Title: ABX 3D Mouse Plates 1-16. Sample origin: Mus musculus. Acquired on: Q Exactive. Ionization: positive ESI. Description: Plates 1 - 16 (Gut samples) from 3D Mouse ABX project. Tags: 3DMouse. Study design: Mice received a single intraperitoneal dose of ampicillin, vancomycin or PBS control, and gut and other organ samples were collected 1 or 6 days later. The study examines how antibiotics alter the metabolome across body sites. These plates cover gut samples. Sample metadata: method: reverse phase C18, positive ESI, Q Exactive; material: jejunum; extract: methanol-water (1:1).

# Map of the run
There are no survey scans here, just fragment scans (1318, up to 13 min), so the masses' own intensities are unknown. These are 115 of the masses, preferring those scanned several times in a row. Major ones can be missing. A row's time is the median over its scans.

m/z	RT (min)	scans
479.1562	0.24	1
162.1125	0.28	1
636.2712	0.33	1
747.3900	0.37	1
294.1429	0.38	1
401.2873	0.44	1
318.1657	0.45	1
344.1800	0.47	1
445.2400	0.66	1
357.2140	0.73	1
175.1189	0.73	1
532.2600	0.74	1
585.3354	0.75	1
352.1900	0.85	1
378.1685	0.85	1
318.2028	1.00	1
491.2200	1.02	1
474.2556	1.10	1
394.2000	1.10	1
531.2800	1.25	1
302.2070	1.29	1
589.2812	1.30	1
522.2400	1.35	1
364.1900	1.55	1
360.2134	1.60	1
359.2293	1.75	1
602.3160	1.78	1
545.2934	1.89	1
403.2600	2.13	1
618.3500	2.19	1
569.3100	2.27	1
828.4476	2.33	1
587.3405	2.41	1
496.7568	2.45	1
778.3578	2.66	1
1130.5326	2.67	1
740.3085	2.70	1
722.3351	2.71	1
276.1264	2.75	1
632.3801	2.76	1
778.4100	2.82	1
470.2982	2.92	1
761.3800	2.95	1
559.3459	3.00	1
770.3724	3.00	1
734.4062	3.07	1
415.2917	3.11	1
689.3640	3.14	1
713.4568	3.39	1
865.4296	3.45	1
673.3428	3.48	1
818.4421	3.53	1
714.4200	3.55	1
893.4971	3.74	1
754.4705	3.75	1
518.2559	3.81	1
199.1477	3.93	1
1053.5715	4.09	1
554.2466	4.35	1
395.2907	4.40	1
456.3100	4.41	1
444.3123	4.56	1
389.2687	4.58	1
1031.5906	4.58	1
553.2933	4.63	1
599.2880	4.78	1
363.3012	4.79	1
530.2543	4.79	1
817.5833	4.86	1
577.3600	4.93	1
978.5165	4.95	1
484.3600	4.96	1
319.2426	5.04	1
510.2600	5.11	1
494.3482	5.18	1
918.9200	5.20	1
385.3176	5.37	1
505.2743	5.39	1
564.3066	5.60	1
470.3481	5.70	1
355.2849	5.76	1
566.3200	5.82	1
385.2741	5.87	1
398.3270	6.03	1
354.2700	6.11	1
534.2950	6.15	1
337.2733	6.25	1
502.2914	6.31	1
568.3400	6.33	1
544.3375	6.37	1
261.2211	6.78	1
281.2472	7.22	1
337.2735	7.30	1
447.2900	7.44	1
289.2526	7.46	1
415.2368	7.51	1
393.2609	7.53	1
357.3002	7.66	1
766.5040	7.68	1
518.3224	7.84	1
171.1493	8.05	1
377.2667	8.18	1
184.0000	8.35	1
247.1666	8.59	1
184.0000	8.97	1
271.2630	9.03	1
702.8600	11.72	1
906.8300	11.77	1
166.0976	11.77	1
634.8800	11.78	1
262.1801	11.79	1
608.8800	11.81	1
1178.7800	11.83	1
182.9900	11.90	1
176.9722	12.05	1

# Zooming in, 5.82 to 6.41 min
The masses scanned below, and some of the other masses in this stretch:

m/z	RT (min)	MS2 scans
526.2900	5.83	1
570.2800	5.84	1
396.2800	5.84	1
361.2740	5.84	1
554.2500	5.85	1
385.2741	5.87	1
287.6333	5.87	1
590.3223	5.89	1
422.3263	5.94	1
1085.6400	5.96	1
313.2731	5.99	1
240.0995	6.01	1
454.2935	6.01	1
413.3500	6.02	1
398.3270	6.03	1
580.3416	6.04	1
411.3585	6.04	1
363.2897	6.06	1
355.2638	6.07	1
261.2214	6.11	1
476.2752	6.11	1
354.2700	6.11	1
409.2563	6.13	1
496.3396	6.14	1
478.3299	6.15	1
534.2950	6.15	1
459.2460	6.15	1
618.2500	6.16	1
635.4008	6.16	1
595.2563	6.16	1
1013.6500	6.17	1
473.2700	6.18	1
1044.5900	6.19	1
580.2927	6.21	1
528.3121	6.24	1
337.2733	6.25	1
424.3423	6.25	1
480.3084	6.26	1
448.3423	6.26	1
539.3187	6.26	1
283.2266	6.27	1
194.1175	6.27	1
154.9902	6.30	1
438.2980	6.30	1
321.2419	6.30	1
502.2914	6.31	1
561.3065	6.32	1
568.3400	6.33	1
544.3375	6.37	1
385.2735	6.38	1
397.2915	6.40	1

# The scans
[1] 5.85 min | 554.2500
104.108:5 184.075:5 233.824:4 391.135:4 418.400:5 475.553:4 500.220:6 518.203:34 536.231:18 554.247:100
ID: Precursor loses 3 H2O to 500.220. Small ions: 104.108 C5H14NO+. Often a marker: 104.108 (choline); isomers are possible. No confident formula. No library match.

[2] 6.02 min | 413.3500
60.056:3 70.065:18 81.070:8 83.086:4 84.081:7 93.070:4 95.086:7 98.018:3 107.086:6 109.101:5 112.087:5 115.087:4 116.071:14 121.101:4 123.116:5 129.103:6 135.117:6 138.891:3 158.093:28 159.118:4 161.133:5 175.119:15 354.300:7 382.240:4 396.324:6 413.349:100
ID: Formula C22H44N4O3, ion [M+H]+. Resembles C16:0 N-Acyl Arginine (CCCCCCCCCCCCCCCC(=O)NC(CCCNC(=N)N)C(=O)O) but not peak for peak; possibly an isomer. The spectrum does not place double bonds or branches.
Peaks: 70.065 = C4H8N+ | 81.070 = C6H9+ | 83.086 = C6H11+ | 95.086 = C7H11+ | 109.101 = C8H13+ | 112.087 = C5H10N3+ | 115.087 = C5H11N2O+ | 116.071 = C5H10NO2+ | 123.116 = C9H15+ | 158.093 = C6H12N3O2+ | 175.119 = C6H15N4O2+ | 354.300 = C21H40NO3+ (CH5N3 lost) | 396.324 = C22H42N3O3+ (NH3 lost) | 413.349 = C22H45N4O3+ precursor

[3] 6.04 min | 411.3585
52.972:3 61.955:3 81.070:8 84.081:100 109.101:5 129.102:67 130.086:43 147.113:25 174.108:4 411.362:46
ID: Likely formula C24H46N2O3 ([M+H]+, ion C24H47N2O3+). Estimated probability 1.00. Likely class: Carboxylic acids and derivatives.
Peaks: 81.070 = C6H9+ | 84.081 = C5H10N+ | 109.101 = C8H13+ | 130.086 = C6H12NO2+ | 147.113 = C6H15N2O2+ | 411.362 = C24H47N2O3+ precursor

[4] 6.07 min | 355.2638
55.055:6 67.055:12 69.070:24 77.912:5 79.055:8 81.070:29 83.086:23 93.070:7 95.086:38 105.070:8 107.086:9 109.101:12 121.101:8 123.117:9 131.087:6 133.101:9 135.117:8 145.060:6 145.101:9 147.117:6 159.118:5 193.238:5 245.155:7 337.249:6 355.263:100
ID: The ion is C24H35O2+. Estimated probability 1.00.
Ranked candidates for C24H38O4 [M+H-2H2O]+: Apocholic acid, CC(CCC(=O)O)C1CCC2=C3CCC4CC(O)CCC4(C)C3CC(O)C21C (0.10) | other (0.90)
Peaks: 55.055 = C4H7+ | 67.055 = C5H7+ | 69.070 = C5H9+ | 79.055 = C6H7+ | 81.070 = C6H9+ | 83.086 = C6H11+ | 93.070 = C7H9+ | 95.086 = C7H11+ | 105.070 = C8H9+ | 107.086 = C8H11+ | 109.101 = C8H13+ | 121.101 = C9H13+ | 123.117 = C9H15+ | 131.087 = C10H11+ | 133.101 = C10H13+ | 135.117 = C10H15+ | 145.101 = C11H13+ | 147.117 = C11H15+ | 245.155 = C16H21O2+ | 355.263 = C24H35O2+ precursor

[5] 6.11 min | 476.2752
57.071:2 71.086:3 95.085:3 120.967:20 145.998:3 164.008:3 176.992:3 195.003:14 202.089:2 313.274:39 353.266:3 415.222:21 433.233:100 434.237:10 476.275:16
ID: C21H44NO7P, seen as [M+Na]+: LPE 16:0. Branching and the place of the chain on the backbone are not determined.
Peaks: 145.998 = C2H6NNaO3P+ | 164.008 = C2H8NNaO4P+ | 176.992 = C3H7NaO5P+ | 195.003 = C3H9NaO6P+ | 313.274 = C19H37O3+ | 353.266 = C19H38NaO4+ | 415.222 = C19H37NaO6P+ (C2H7NO lost) | 433.233 = C19H39NaO7P+ (C2H5N lost) | 476.275 = C21H44NNaO7P+ precursor

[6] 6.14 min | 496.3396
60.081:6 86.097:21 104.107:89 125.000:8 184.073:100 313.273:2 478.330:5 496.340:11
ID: Fragments are those of a lysophosphatidylcholine. Mass fits LPC 16:0, C24H50NO7P, as [M+H]+.
Peaks: 60.081 = C3H10N+ | 86.097 = C5H12N+ | 104.107 = C5H14NO+ | 125.000 = C2H6O4P+ | 184.073 = C5H15NO4P+ | 478.330 = C24H49NO6P+ (H2O lost) | 496.340 = C24H51NO7P+ precursor

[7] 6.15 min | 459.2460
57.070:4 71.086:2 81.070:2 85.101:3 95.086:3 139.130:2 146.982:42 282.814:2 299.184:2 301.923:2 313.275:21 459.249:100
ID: Best ion formula, uncertain: C21H41NaO7P+. Estimated probability 0.59. Likely class: Glycerophospholipids.
Ranked candidates for C21H41O7P [M+Na]+: CCCCCCCCCCCCCCCC(=O)OCC(O)COP1(=O)OCCO1 (in silico) (0.12) | other (0.88)
Peaks: 57.070 = C4H9+ | 71.086 = C5H11+ | 81.070 = C6H9+ | 85.101 = C6H13+ | 95.086 = C7H11+ | 146.982 = C2H5NaO4P+ | 313.275 = C19H37O3+ | 459.249 = C21H41NaO7P+ precursor

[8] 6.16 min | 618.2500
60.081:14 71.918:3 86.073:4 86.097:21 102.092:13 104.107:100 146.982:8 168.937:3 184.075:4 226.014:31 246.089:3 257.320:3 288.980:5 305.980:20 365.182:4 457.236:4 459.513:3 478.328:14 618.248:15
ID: Small ions: 104.107 C5H14NO+, 102.092 C5H12NO+, 86.097 C5H12N+, 60.081 C3H10N+. Often a marker: 104.107 (choline); isomers are possible. No confident formula. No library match.

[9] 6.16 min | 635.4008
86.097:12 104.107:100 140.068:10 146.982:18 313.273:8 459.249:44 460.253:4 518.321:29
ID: Small ions: 104.107 C5H14NO+, 86.097 C5H12N+. Often a marker: 104.107 (choline); isomers are possible. No confident formula. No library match.

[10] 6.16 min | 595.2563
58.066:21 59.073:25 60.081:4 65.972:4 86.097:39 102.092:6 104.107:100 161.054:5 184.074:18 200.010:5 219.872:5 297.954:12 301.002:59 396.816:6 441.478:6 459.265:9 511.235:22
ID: Small ions: 104.107 C5H14NO+, 102.092 C5H12NO+, 86.097 C5H12N+, 58.066 C3H8N+. Often a marker: 104.107 (choline); isomers are possible. No confident formula. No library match.

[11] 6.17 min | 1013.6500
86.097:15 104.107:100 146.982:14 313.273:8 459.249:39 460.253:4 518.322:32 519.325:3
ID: Appears at about the same time as scan 6, and the two masses fit one molecule, C24H50NO7P, as [M+H]+ there and [2M+Na]+ here. So this ion is probably C48H100N2NaO14P2+.
Peaks: 86.097 = C5H12N+ | 104.107 = C5H14NO+ | 146.982 = C2H5NaO4P+ | 518.322 = C24H50NNaO7P+

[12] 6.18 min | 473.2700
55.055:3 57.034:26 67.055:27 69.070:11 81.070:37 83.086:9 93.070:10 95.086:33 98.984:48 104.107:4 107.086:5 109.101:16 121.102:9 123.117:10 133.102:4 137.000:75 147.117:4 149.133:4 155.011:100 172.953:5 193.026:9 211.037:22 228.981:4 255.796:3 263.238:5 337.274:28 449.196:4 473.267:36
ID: Small ions: 123.117 C9H15+, 121.102 C9H13+, 109.101 C8H13+, 95.086 C7H11+, 93.070 C7H9+, 83.086 C6H11+, 81.070 C6H9+, 69.070 C5H9+, 67.055 C5H7+, 57.034 C3H5O+. No confident formula. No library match.

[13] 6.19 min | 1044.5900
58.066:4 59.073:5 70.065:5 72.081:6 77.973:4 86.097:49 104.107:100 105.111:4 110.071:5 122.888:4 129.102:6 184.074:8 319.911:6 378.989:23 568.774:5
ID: Small ions: 104.107 C5H14NO+, 86.097 C5H12N+, 72.081 C4H10N+. Often a marker: 104.107 (choline); isomers are possible. No confident formula. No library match.

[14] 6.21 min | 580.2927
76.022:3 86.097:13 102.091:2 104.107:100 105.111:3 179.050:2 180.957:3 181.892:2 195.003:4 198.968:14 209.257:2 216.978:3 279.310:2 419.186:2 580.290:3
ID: Small ions: 104.107 C5H14NO+, 86.097 C5H12N+. Often a marker: 104.107 (choline); isomers are possible. No confident formula. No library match.

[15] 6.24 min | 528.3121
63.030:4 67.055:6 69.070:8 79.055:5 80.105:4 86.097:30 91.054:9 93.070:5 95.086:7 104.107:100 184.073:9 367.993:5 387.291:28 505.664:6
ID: Small ions: 104.107 C5H14NO+, 95.086 C7H11+, 93.070 C7H9+, 91.054 C7H7+, 86.097 C5H12N+, 79.055 C6H7+, 69.070 C5H9+, 67.055 C5H7+. Often a marker: 104.107 (choline); isomers are possible. Tentative formulas, best first: C34H42NO4+ 0.23. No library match.

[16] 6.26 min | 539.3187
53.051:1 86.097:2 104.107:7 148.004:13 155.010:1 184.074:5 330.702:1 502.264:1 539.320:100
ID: A weak lead: PE 20:1;O, C25H48NO9P, [M+H]+. What was isolated is the M+1 isotope of that ion. Estimated probability 0.52.

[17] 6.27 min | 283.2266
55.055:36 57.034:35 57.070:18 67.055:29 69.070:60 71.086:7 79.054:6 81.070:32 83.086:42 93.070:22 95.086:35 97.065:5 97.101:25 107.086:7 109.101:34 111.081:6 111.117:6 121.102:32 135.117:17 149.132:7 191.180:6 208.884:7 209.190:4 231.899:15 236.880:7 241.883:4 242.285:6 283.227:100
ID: A weak lead: MG 14:1, C17H32O4, [M+H-H2O]+. Estimated probability 0.55.
Peaks: 55.055 = C4H7+ | 57.034 = C3H5O+ | 57.070 = C4H9+ | 67.055 = C5H7+ | 69.070 = C5H9+ | 71.086 = C5H11+ | 79.054 = C6H7+ | 81.070 = C6H9+ | 83.086 = C6H11+ | 93.070 = C7H9+ | 95.086 = C7H11+ | 97.065 = C6H9O+ | 97.101 = C7H13+ | 107.086 = C8H11+ | 109.101 = C8H13+ | 111.081 = C7H11O+ | 111.117 = C8H15+ | 121.102 = C9H13+ | 135.117 = C10H15+ | 149.132 = C11H17+ | 191.180 = C14H23+ (C3H8O3 lost) | 209.190 = C14H25O+ (C3H6O2 lost) | 283.227 = C17H31O3+ precursor

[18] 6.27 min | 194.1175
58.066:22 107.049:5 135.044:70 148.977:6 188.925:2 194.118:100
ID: Tentatively (4-carboxyphenyl)methyl-trimethylazanium, C[N+](C)(C)Cc1ccc(C(=O)O)cc1 (C11H16NO2, [M]+). Estimated probability 0.57.
Ranked candidates for C11H16NO2 [M]+: (4-carboxyphenyl)methyl-trimethylazanium, C[N+](C)(C)Cc1ccc(C(=O)O)cc1 (0.57) | (3-carboxyphenyl)methyl-trimethylazanium, C[N+](C)(C)Cc1cccc(C(=O)O)c1 (0.06) | other (0.37)
Peaks: 58.066 = C3H8N+ | 107.049 = C7H7O+ (C4H9NO lost) | 135.044 = C8H7O2+ (C3H9N lost) | 194.118 = C11H16NO2+ precursor

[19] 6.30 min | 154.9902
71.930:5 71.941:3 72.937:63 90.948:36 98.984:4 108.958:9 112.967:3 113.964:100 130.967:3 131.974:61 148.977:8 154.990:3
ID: Reads as inorganic or metal-containing ion. Estimated probability 0.80.

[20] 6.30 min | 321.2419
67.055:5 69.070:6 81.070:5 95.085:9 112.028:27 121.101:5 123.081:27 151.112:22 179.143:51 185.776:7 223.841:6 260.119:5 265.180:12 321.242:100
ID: Best ion formula, uncertain: C20H33O3+. Estimated probability 0.78.
Peaks: 67.055 = C5H7+ | 69.070 = C5H9+ | 81.070 = C6H9+ | 95.085 = C7H11+ | 121.101 = C9H13+ | 123.081 = C8H11O+ | 151.112 = C10H15O+ | 179.143 = C12H19O+ | 265.180 = C16H25O3+ (C4H8 lost) | 321.242 = C20H33O3+ precursor

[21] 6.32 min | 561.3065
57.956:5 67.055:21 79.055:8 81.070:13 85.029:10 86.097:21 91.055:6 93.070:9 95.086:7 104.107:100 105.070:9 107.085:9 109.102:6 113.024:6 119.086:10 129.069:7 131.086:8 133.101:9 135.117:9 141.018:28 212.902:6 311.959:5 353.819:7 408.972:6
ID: Small ions: 135.117 C10H15+, 133.101 C10H13+, 131.086 C10H11+, 129.069 C10H9+, 119.086 C9H11+, 113.024 C5H5O3+, 109.102 C8H13+, 107.085 C8H11+, 105.070 C8H9+, 104.107 C5H14NO+, 95.086 C7H11+, 93.070 C7H9+, 91.055 C7H7+, 86.097 C5H12N+, 85.029 C4H5O2+, 81.070 C6H9+, 79.055 C6H7+, 67.055 C5H7+. Often a marker: 104.107 (choline), 86.097 (leucine or isoleucine immonium); isomers are possible. No confident formula. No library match.

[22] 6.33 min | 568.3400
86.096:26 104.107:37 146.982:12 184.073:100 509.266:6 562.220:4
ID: Likely the lipid LPC 22:6 (C30H50NO7P, [M+H]+). Estimated probability 0.83.
Peaks: 86.096 = C5H12N+ | 104.107 = C5H14NO+ | 184.073 = C5H15NO4P+ | 509.266 = C27H42O7P+ (C3H9N lost)

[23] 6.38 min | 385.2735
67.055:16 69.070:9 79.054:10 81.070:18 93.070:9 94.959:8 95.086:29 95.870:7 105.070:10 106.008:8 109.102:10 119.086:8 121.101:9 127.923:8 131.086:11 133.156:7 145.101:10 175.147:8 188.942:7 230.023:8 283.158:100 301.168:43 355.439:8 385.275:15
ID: The ion is C25H37O3+. This ion alone may not settle the call. Some main peaks are unassigned, so the spectrum may be mixed.

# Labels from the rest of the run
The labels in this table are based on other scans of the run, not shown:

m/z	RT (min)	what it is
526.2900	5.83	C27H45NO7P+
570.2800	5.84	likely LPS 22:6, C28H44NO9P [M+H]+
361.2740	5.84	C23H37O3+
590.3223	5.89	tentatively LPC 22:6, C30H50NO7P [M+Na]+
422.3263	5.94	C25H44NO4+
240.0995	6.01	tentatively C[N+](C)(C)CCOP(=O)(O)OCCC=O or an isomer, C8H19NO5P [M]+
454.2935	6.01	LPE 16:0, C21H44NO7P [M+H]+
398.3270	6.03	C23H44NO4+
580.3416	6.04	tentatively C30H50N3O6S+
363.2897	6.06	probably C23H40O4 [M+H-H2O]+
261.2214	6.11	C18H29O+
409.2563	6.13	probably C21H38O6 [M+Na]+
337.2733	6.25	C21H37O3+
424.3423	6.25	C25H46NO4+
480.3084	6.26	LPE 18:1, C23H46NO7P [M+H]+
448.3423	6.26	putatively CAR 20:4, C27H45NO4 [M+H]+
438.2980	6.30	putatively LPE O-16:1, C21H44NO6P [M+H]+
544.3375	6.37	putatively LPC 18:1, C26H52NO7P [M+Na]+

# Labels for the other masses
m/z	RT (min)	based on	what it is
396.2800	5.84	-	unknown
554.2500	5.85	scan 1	unknown
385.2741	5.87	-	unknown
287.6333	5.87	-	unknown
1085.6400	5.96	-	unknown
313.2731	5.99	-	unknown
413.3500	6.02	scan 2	tentatively C16:0 N-Acyl Arginine or an isomer, C22H44N4O3 [M+H]+
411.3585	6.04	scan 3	probably C24H46N2O3 [M+H]+
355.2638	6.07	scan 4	C24H35O2+
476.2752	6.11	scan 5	putatively LPE 16:0, C21H44NO7P [M+Na]+
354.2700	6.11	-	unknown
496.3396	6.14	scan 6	LPC 16:0, C24H50NO7P [M+H]+
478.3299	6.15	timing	probably [M+H-H2O]+ of the molecule that gives 496.3396 (LPC 16:0)
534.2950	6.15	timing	probably [M+K]+ of the molecule that gives 496.3396 (LPC 16:0)
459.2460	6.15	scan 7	tentatively C21H41NaO7P+
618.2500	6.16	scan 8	unknown
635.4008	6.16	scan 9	unknown
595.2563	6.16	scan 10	unknown
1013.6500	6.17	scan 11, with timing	probably [2M+Na]+ of the molecule that gives 496.3396 (LPC 16:0)
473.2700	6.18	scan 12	unknown
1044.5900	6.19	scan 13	unknown
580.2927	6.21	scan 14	unknown
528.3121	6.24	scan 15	unknown
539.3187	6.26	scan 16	perhaps an isotope peak of C25H49NO9P+
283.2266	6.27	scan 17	tentatively MG 14:1, C17H32O4 [M+H-H2O]+
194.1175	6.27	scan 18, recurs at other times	tentatively (4-carboxyphenyl)methyl-trimethylazanium, C11H16NO2 [M]+, usually a lab contaminant (perhaps background, or a peak's tail)
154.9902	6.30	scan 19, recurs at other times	probably an inorganic or metal-containing ion (perhaps background, or a peak's tail)
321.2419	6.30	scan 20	tentatively C20H33O3+
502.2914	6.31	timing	probably [M+Na]+ of the molecule that gives 480.3084 (LPE 18:1)
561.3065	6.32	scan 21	unknown
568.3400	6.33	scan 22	likely LPC 22:6, C30H50NO7P [M+H]+
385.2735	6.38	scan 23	probably C25H37O3+ (the spectrum may be mixed)
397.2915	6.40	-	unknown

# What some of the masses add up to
- At 6.14 min, 4 masses probably come from one molecule, LPC 16:0 (C24H50NO7P): 496.3396 [M+H]+, 534.2950 [M+K]+, 478.3299 [M+H-H2O]+ and 1013.6500 [2M+Na]+.
- At 6.26 min, 2 masses probably come from one molecule, LPE 18:1 (C23H46NO7P): 480.3084 [M+H]+ and 502.2914 [M+Na]+.